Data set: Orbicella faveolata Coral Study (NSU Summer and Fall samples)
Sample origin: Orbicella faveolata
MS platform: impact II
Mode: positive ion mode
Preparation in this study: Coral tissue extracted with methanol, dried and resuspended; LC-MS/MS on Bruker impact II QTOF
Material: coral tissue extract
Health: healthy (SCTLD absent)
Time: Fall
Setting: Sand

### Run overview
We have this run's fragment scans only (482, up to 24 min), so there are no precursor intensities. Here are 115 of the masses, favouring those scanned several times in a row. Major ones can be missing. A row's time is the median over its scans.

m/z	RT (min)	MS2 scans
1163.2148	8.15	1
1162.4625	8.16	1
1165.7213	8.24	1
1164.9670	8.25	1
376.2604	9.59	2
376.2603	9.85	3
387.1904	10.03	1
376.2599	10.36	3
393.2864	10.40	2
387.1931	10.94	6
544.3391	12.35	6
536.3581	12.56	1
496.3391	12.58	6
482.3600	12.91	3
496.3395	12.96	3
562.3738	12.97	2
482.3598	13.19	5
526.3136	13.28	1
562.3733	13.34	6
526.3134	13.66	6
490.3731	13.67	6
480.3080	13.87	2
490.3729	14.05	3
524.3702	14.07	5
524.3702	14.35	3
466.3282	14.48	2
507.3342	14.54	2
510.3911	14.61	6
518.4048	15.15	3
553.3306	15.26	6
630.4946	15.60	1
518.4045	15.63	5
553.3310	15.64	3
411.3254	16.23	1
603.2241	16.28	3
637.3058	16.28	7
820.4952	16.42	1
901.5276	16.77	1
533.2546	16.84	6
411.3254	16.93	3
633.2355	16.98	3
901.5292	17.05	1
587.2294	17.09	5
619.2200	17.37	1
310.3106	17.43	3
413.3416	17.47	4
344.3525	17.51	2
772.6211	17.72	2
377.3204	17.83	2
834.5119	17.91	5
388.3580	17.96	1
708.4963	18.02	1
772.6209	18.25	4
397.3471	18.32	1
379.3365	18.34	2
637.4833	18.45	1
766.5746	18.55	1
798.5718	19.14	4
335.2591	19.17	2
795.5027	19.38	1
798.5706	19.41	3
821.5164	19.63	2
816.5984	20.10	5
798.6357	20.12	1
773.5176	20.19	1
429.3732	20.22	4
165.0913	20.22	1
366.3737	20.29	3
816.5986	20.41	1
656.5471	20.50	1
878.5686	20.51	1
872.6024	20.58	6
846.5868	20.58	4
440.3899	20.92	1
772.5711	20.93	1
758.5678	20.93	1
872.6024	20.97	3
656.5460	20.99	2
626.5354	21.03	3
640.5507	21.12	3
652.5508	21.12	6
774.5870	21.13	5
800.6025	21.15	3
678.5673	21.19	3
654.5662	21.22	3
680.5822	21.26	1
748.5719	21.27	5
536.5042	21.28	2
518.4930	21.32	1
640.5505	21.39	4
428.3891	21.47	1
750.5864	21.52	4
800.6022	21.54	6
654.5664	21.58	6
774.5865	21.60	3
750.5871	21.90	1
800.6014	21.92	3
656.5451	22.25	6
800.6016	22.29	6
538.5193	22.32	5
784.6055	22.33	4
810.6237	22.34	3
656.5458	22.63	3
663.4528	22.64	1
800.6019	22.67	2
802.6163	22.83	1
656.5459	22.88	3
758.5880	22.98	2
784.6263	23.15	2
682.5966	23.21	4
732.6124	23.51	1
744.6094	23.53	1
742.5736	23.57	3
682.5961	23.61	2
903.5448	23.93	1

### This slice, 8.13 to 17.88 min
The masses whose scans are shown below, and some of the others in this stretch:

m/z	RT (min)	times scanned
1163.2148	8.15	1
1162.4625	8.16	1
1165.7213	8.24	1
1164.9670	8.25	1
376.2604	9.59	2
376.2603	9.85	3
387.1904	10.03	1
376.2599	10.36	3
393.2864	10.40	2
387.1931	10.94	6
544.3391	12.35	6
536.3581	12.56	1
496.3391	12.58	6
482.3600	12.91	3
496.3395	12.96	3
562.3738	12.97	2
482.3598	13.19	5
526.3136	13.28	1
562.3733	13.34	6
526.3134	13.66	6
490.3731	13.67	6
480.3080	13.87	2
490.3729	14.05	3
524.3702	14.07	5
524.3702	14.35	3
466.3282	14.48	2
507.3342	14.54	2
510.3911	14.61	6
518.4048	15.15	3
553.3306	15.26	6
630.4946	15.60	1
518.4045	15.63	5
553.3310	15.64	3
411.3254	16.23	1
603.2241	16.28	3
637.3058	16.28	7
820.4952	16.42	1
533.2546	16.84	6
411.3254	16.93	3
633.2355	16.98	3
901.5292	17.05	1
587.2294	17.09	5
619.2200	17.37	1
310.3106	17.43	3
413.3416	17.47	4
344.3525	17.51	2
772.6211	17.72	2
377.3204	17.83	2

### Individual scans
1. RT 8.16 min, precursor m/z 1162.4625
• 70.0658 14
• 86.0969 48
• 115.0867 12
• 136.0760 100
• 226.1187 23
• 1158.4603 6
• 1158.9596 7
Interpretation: Fragments with one fitting formula: 136.0760 C8H10NO+, 115.0867 C5H11N2O+, 86.0969 C5H12N+, 70.0658 C4H8N+.

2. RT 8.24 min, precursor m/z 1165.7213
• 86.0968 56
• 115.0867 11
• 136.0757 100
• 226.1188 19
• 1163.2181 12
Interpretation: Fragments with one fitting formula: 115.0867 C5H11N2O+, 86.0968 C5H12N+.

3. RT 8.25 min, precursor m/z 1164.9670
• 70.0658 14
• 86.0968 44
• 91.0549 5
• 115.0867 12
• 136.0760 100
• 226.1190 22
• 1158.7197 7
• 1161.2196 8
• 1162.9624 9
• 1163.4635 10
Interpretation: Fragments with one fitting formula: 136.0760 C8H10NO+, 115.0867 C5H11N2O+, 91.0549 C7H7+, 86.0968 C5H12N+, 70.0658 C4H8N+.

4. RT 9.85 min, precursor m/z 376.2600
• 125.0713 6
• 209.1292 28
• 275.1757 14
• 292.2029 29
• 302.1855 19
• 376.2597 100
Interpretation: [M+H]+ of C21H33N3O3, probably CC(C)(C)C(=O)Nc1cc(NC(=O)C(C)(C)C)cc(NC(=O)C(C)(C)C)c1. Confidence 0.71.
Peak assignments: 376.2597 = C21H34N3O3+ precursor | 302.1855 = C17H24N3O2+ loss of C4H10O | 292.2029 = C16H26N3O2+ (*Nc1cc(NC(=O)C(C)(C)C)cc(NC(=O)C(C)(C)C)c1) | 275.1757 = C16H23N2O2+ (*c1cc(NC(=O)C(C)(C)C)cc(NC(=O)C(C)(C)C)c1) | 209.1292 = C11H17N2O2+ | 125.0713 = C6H9N2O+
Chance of each structure for C21H33N3O3 [M+H]+: CC(C)(C)C(=O)Nc1cc(NC(=O)C(C)(C)C)cc(NC(=O)C(C)(C)C)c1 (71%) | not listed (29%)

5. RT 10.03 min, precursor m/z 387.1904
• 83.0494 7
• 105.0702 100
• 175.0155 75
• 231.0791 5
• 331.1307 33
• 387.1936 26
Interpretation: Ion formula probably C21H27N2O5+. A better scan would help confirm this. Confidence 0.73.
Peak assignments: 387.1936 = C21H27N2O5+ precursor | 331.1307 = C17H19N2O5+ loss of C4H8 | 105.0702 = C8H9+ | 83.0494 = C5H7O+
Chance of each structure for C21H26N2O5 [M+H]+: COc1cc(C(=O)N(CCCC(=O)O)C(=O)C(C)C(C)C)c2ccccc2n1 (12%) | not listed (88%)

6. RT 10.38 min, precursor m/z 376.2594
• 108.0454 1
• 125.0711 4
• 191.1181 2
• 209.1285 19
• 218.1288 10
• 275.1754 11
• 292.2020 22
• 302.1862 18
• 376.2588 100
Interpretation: Tentatively CC(C)(C)C(=O)Nc1cc(NC(=O)C(C)(C)C)cc(NC(=O)C(C)(C)C)c1 (C21H33N3O3, [M+H]+). Confidence 0.69.
Peak assignments: 376.2588 = C21H34N3O3+ precursor | 302.1862 = C17H24N3O2+ loss of C4H10O | 292.2020 = C16H26N3O2+ loss of C5H8O | 275.1754 = C16H23N2O2+ | 218.1288 = C12H16N3O+ | 209.1285 = C11H17N2O2+ | 191.1181 = C11H15N2O+ | 125.0711 = C6H9N2O+
Chance of each structure for C21H33N3O3 [M+H]+: CC(C)(C)C(=O)Nc1cc(NC(=O)C(C)(C)C)cc(NC(=O)C(C)(C)C)c1 (69%) | not listed (31%)

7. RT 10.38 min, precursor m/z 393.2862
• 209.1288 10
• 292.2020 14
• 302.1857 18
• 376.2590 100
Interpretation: Appears at about the same time as scan 6, and together they fit one molecule, C21H33N3O3, as [M+H]+ there and [M+NH4]+ here. Tentatively CC(C)(C)C(=O)Nc1cc(NC(=O)C(C)(C)C)cc(NC(=O)C(C)(C)C)c1 (C21H33N3O3, [M+NH4]+). Confidence 0.65.
Peak assignments: 376.2590 = C21H34N3O3+ loss of NH3 | 292.2020 = C16H26N3O2+ | 209.1288 = C11H17N2O2+
Chance of each structure for C21H33N3O3 [M+NH4]+: CC(C)(C)C(=O)Nc1cc(NC(=O)C(C)(C)C)cc(NC(=O)C(C)(C)C)c1 (65%) | N-[3,5-bis(2-methylbutanoylamino)phenyl]-2-methylbutanamide, CCC(C)C(=O)Nc1cc(NC(=O)C(C)CC)cc(NC(=O)C(C)CC)c1 (5%) | not listed (30%)

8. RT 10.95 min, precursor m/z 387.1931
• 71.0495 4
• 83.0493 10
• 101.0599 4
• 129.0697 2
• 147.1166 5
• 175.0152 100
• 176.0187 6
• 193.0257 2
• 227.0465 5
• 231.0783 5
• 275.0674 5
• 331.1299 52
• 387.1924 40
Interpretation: Ion formula probably C21H27N2O5+.

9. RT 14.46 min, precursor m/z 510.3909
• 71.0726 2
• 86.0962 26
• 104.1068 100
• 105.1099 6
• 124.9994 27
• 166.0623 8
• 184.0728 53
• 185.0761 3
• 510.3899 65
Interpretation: C26H56NO6P, seen as [M+H]+: LPC O-18:0. The spectrum gives chain length, not branching or attachment site.
Peak assignments: 510.3899 = C26H57NO6P+ precursor | 184.0728 = C5H15NO4P+ | 166.0623 = C5H13NO3P+ | 124.9994 = C2H6O4P+ | 104.1068 = C5H14NO+ | 86.0962 = C5H12N+

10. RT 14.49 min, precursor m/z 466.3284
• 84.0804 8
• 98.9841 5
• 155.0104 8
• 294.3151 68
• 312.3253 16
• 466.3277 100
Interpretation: C23H48NO6P, seen as [M+H]+: LPE O-18:1.
Peak assignments: 466.3277 = C23H49NO6P+ precursor | 312.3253 = C20H42NO+ | 294.3151 = C20H40N+ | 155.0104 = C3H8O5P+ | 98.9841 = H4O4P+ | 84.0804 = C5H10N+

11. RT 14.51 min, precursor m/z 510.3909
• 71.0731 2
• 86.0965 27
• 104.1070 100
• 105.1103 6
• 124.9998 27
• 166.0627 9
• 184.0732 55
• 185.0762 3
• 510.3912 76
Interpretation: Lipid LPC O-18:0 (C26H56NO6P, [M+H]+), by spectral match. The spectrum gives chain length, not branching or attachment site.
Peak assignments: 510.3912 = C26H57NO6P+ precursor | 184.0732 = C5H15NO4P+ | 166.0627 = C5H13NO3P+ | 124.9998 = C2H6O4P+ | 104.1070 = C5H14NO+ | 86.0965 = C5H12N+

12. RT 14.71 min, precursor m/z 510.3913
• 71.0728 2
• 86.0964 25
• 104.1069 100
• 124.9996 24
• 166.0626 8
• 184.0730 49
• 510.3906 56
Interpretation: C26H56NO6P, seen as [M+H]+: LPC O-18:0.
Peak assignments: 510.3906 = C26H57NO6P+ precursor | 184.0730 = C5H15NO4P+ | 166.0626 = C5H13NO3P+ | 124.9996 = C2H6O4P+ | 104.1069 = C5H14NO+ | 86.0964 = C5H12N+

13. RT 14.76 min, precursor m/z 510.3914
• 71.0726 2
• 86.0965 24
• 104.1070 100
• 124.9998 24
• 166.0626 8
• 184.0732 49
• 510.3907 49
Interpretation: C26H56NO6P, seen as [M+H]+: LPC O-18:0.
Peak assignments: 510.3907 = C26H57NO6P+ precursor | 184.0732 = C5H15NO4P+ | 166.0626 = C5H13NO3P+ | 124.9998 = C2H6O4P+ | 104.1070 = C5H14NO+ | 86.0965 = C5H12N+

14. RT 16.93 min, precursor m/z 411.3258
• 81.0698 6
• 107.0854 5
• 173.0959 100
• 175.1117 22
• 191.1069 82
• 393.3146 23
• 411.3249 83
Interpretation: Ion formula C28H43O2+; adduct and structure open. Confidence 1.00.
Peak assignments: 411.3249 = C28H43O2+ precursor | 393.3146 = C28H41O+ loss of H2O | 191.1069 = C12H15O2+ | 175.1117 = C12H15O+ | 173.0959 = C12H13O+ | 107.0854 = C8H11+ | 81.0698 = C6H9+

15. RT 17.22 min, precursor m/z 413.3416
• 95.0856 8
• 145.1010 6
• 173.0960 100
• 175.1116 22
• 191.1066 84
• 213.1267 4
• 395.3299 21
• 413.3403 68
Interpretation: Ion C28H45O2+, likely [M+H]+ of C28H44O2; structure open. Confidence 0.98.
Peak assignments: 413.3403 = C28H45O2+ precursor | 395.3299 = C28H43O+ loss of H2O | 213.1267 = C15H17O+ | 191.1066 = C12H15O2+ | 175.1116 = C12H15O+ | 173.0960 = C12H13O+ | 145.1010 = C11H13+ | 95.0856 = C7H11+
Chance of each structure for C28H44O2 [M+H]+: CC(C)C(C)CCC(C)C1CCC2C3=C(CCC21C)C1(C)CCC(O)CC1=CC3=O (in silico) (20%) | not listed (80%)

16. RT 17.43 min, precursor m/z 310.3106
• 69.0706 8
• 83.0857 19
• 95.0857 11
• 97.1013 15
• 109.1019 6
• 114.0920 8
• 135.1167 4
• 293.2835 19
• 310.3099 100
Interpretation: Ion formula C20H40NO+; adduct and structure open. Confidence 1.00.
Peak assignments: 310.3099 = C20H40NO+ precursor | 293.2835 = C20H37O+ loss of NH3 | 135.1167 = C10H15+ | 114.0920 = C6H12NO+ | 109.1019 = C8H13+ | 97.1013 = C7H13+ | 95.0857 = C7H11+ | 83.0857 = C6H11+ | 69.0706 = C5H9+

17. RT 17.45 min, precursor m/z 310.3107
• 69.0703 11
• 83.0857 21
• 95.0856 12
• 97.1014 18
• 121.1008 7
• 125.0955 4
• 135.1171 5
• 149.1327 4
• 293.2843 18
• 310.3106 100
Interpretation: Ion formula C20H40NO+; adduct and structure open. Confidence 1.00.
Peak assignments: 310.3106 = C20H40NO+ precursor | 293.2843 = C20H37O+ loss of NH3 | 149.1327 = C11H17+ | 135.1171 = C10H15+ | 125.0955 = C8H13O+ | 121.1008 = C9H13+ | 97.1014 = C7H13+ | 95.0856 = C7H11+ | 83.0857 = C6H11+ | 69.0703 = C5H9+

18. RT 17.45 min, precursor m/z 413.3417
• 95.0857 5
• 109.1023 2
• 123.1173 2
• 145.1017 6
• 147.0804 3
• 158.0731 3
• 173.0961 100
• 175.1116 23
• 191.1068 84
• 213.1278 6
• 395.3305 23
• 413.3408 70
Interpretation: Ion C28H45O2+, likely [M+H]+ of C28H44O2; structure open. Confidence 0.98. Class: Steroids and steroid derivatives.
Peak assignments: 413.3408 = C28H45O2+ precursor | 395.3305 = C28H43O+ loss of H2O | 213.1278 = C15H17O+ | 191.1068 = C12H15O2+ | 175.1116 = C12H15O+ | 173.0961 = C12H13O+ | 145.1017 = C11H13+ | 95.0857 = C7H11+
Chance of each structure for C28H44O2 [M+H]+: CC(C)C(C)CCC(C)C1CCC2C3=C(CCC21C)C1(C)CCC(O)CC1=CC3=O (in silico) (20%) | not listed (80%)

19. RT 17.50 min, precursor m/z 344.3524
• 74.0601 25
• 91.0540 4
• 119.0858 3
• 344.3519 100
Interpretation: Ion formula C21H46NO2+; adduct and structure open. Confidence 0.98.
Peak assignments: 344.3519 = C21H46NO2+ precursor | 74.0601 = C3H8NO+

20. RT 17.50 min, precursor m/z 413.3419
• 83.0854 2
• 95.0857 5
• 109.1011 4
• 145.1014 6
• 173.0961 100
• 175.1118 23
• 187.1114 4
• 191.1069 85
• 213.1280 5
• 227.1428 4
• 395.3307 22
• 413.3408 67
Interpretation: Ion C28H45O2+, likely [M+H]+ of C28H44O2; structure open. Confidence 0.98.
Peak assignments: 413.3408 = C28H45O2+ precursor | 395.3307 = C28H43O+ loss of H2O | 227.1428 = C16H19O+ | 213.1280 = C15H17O+ | 191.1069 = C12H15O2+ | 175.1118 = C12H15O+ | 173.0961 = C12H13O+ | 145.1014 = C11H13+ | 95.0857 = C7H11+
Chance of each structure for C28H44O2 [M+H]+: CC(C)C(C)CCC(C)C1CCC2C3=C(CCC21C)C1(C)CCC(O)CC1=CC3=O (in silico) (20%) | not listed (80%)

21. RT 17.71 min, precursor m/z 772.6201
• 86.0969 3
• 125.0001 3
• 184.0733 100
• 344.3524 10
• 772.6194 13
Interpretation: Ion C44H87NO7P+, likely [M+H]+ of C44H86NO7P; structure open. Confidence 0.96.
Peak assignments: 772.6194 = C44H87NO7P+ precursor | 344.3524 = C21H46NO2+ | 184.0733 = C5H15NO4P+

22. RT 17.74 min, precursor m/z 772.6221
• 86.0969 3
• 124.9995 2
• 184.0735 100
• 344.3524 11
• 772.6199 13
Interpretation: Ion C44H87NO7P+, likely [M+H]+ of C44H86NO7P; structure open. Confidence 0.96.
Peak assignments: 772.6199 = C44H87NO7P+ precursor | 344.3524 = C21H46NO2+ | 184.0735 = C5H15NO4P+

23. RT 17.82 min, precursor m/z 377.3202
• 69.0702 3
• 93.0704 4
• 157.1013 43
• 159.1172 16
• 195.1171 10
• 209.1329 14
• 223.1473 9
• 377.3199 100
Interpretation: Ion formula C28H41+; adduct and structure open. Confidence 0.91.
Peak assignments: 377.3199 = C28H41+ precursor | 223.1473 = C17H19+ | 209.1329 = C16H17+ | 195.1171 = C15H15+ | 159.1172 = C12H15+ | 157.1013 = C12H13+ | 93.0704 = C7H9+ | 69.0702 = C5H9+
Chance of each structure: Cc1c2c(cc3c1CCC1(C)C3CCC1C(C)C=CC(C)C(C)C)CCC=C2 as [M+H]+ (14%) | Cc1c2c(cc3c1CCC1(C)C3CCC1C(C)C=CC(C)C(C)C)CC(O)CC2 as [M+H-H2O]+ (5%) | Cc1c2c(cc3c1CCC1(C)C(C(C)CCC(C)C(C)C)CC(O)C31O)CCCC2 as [M+H-2H2O]+ (4%) | not listed (77%)

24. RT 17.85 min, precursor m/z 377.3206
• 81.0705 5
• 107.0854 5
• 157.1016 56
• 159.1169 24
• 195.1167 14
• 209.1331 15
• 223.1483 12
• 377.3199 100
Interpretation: Ion formula C28H41+; adduct and structure open. Confidence 0.91.
Peak assignments: 377.3199 = C28H41+ precursor | 223.1483 = C17H19+ | 209.1331 = C16H17+ | 195.1167 = C15H15+ | 159.1169 = C12H15+ | 157.1016 = C12H13+ | 107.0854 = C8H11+ | 81.0705 = C6H9+
Chance of each structure: Cc1c2c(cc3c1CCC1(C)C3CCC1C(C)C=CC(C)C(C)C)CCC=C2 as [M+H]+ (14%) | Cc1c2c(cc3c1CCC1(C)C3CCC1C(C)C=CC(C)C(C)C)CC(O)CC2 as [M+H-H2O]+ (5%) | Cc1c2c(cc3c1CCC1(C)C(C(C)CCC(C)C(C)C)CC(O)C31O)CCCC2 as [M+H-2H2O]+ (4%) | not listed (77%)

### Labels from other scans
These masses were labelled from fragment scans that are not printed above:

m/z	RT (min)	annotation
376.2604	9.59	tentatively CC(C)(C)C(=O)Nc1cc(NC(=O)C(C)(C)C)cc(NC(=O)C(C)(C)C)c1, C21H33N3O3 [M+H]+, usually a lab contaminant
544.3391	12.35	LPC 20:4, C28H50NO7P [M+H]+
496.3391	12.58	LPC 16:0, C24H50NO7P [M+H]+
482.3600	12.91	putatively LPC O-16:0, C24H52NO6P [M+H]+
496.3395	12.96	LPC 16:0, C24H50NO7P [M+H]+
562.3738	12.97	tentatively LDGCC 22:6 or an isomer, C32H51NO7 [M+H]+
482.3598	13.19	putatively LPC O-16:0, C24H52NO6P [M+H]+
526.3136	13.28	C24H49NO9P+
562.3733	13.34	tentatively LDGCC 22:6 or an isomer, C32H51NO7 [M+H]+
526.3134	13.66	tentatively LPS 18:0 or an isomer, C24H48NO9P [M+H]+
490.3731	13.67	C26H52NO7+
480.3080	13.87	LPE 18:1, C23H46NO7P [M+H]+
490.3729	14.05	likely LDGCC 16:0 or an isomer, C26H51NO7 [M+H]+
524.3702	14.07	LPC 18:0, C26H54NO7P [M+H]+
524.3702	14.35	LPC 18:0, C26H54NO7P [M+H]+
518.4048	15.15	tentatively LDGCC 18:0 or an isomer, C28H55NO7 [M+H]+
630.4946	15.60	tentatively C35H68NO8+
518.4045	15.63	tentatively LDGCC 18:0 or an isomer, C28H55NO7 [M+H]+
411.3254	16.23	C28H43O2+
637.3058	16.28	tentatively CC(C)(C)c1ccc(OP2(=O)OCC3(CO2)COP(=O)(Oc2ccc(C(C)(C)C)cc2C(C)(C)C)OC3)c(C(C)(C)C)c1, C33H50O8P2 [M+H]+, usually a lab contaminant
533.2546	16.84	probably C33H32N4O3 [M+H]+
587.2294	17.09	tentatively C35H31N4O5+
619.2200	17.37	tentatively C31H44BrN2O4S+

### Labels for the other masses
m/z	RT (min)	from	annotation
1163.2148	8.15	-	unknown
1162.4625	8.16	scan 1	unknown
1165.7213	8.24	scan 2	unknown
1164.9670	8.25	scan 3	unknown
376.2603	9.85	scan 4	likely CC(C)(C)C(=O)Nc1cc(NC(=O)C(C)(C)C)cc(NC(=O)C(C)(C)C)c1, C21H33N3O3 [M+H]+, usually a lab contaminant
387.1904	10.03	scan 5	tentatively C21H27N2O5+
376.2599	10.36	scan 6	tentatively CC(C)(C)C(=O)Nc1cc(NC(=O)C(C)(C)C)cc(NC(=O)C(C)(C)C)c1, C21H33N3O3 [M+H]+, usually a lab contaminant
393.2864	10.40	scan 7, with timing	probably [M+NH4]+ of the molecule that gives 376.2599 (C21H33N3O3), usually a lab contaminant
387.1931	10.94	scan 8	tentatively C21H27N2O5+
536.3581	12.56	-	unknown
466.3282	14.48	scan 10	putatively LPE O-18:1, C23H48NO6P [M+H]+
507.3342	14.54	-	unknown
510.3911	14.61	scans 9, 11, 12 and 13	putatively LPC O-18:0, C26H56NO6P [M+H]+
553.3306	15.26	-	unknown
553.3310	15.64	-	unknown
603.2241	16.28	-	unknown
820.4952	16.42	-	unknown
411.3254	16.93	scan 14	C28H43O2+
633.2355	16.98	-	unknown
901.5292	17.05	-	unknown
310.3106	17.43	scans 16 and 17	C20H40NO+
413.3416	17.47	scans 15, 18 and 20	probably C28H44O2 [M+H]+
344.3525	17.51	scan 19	C21H46NO2+
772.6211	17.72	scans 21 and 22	probably C44H86NO7P [M+H]+
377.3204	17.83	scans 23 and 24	C28H41+

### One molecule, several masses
- At 10.36 min, 2 masses probably come from one molecule, tentatively CC(C)(C)C(=O)Nc1cc(NC(=O)C(C)(C)C)cc(NC(=O)C(C)(C)C)c1 (C21H33N3O3), usually a lab contaminant: 376.2599 [M+H]+ and 393.2864 [M+NH4]+.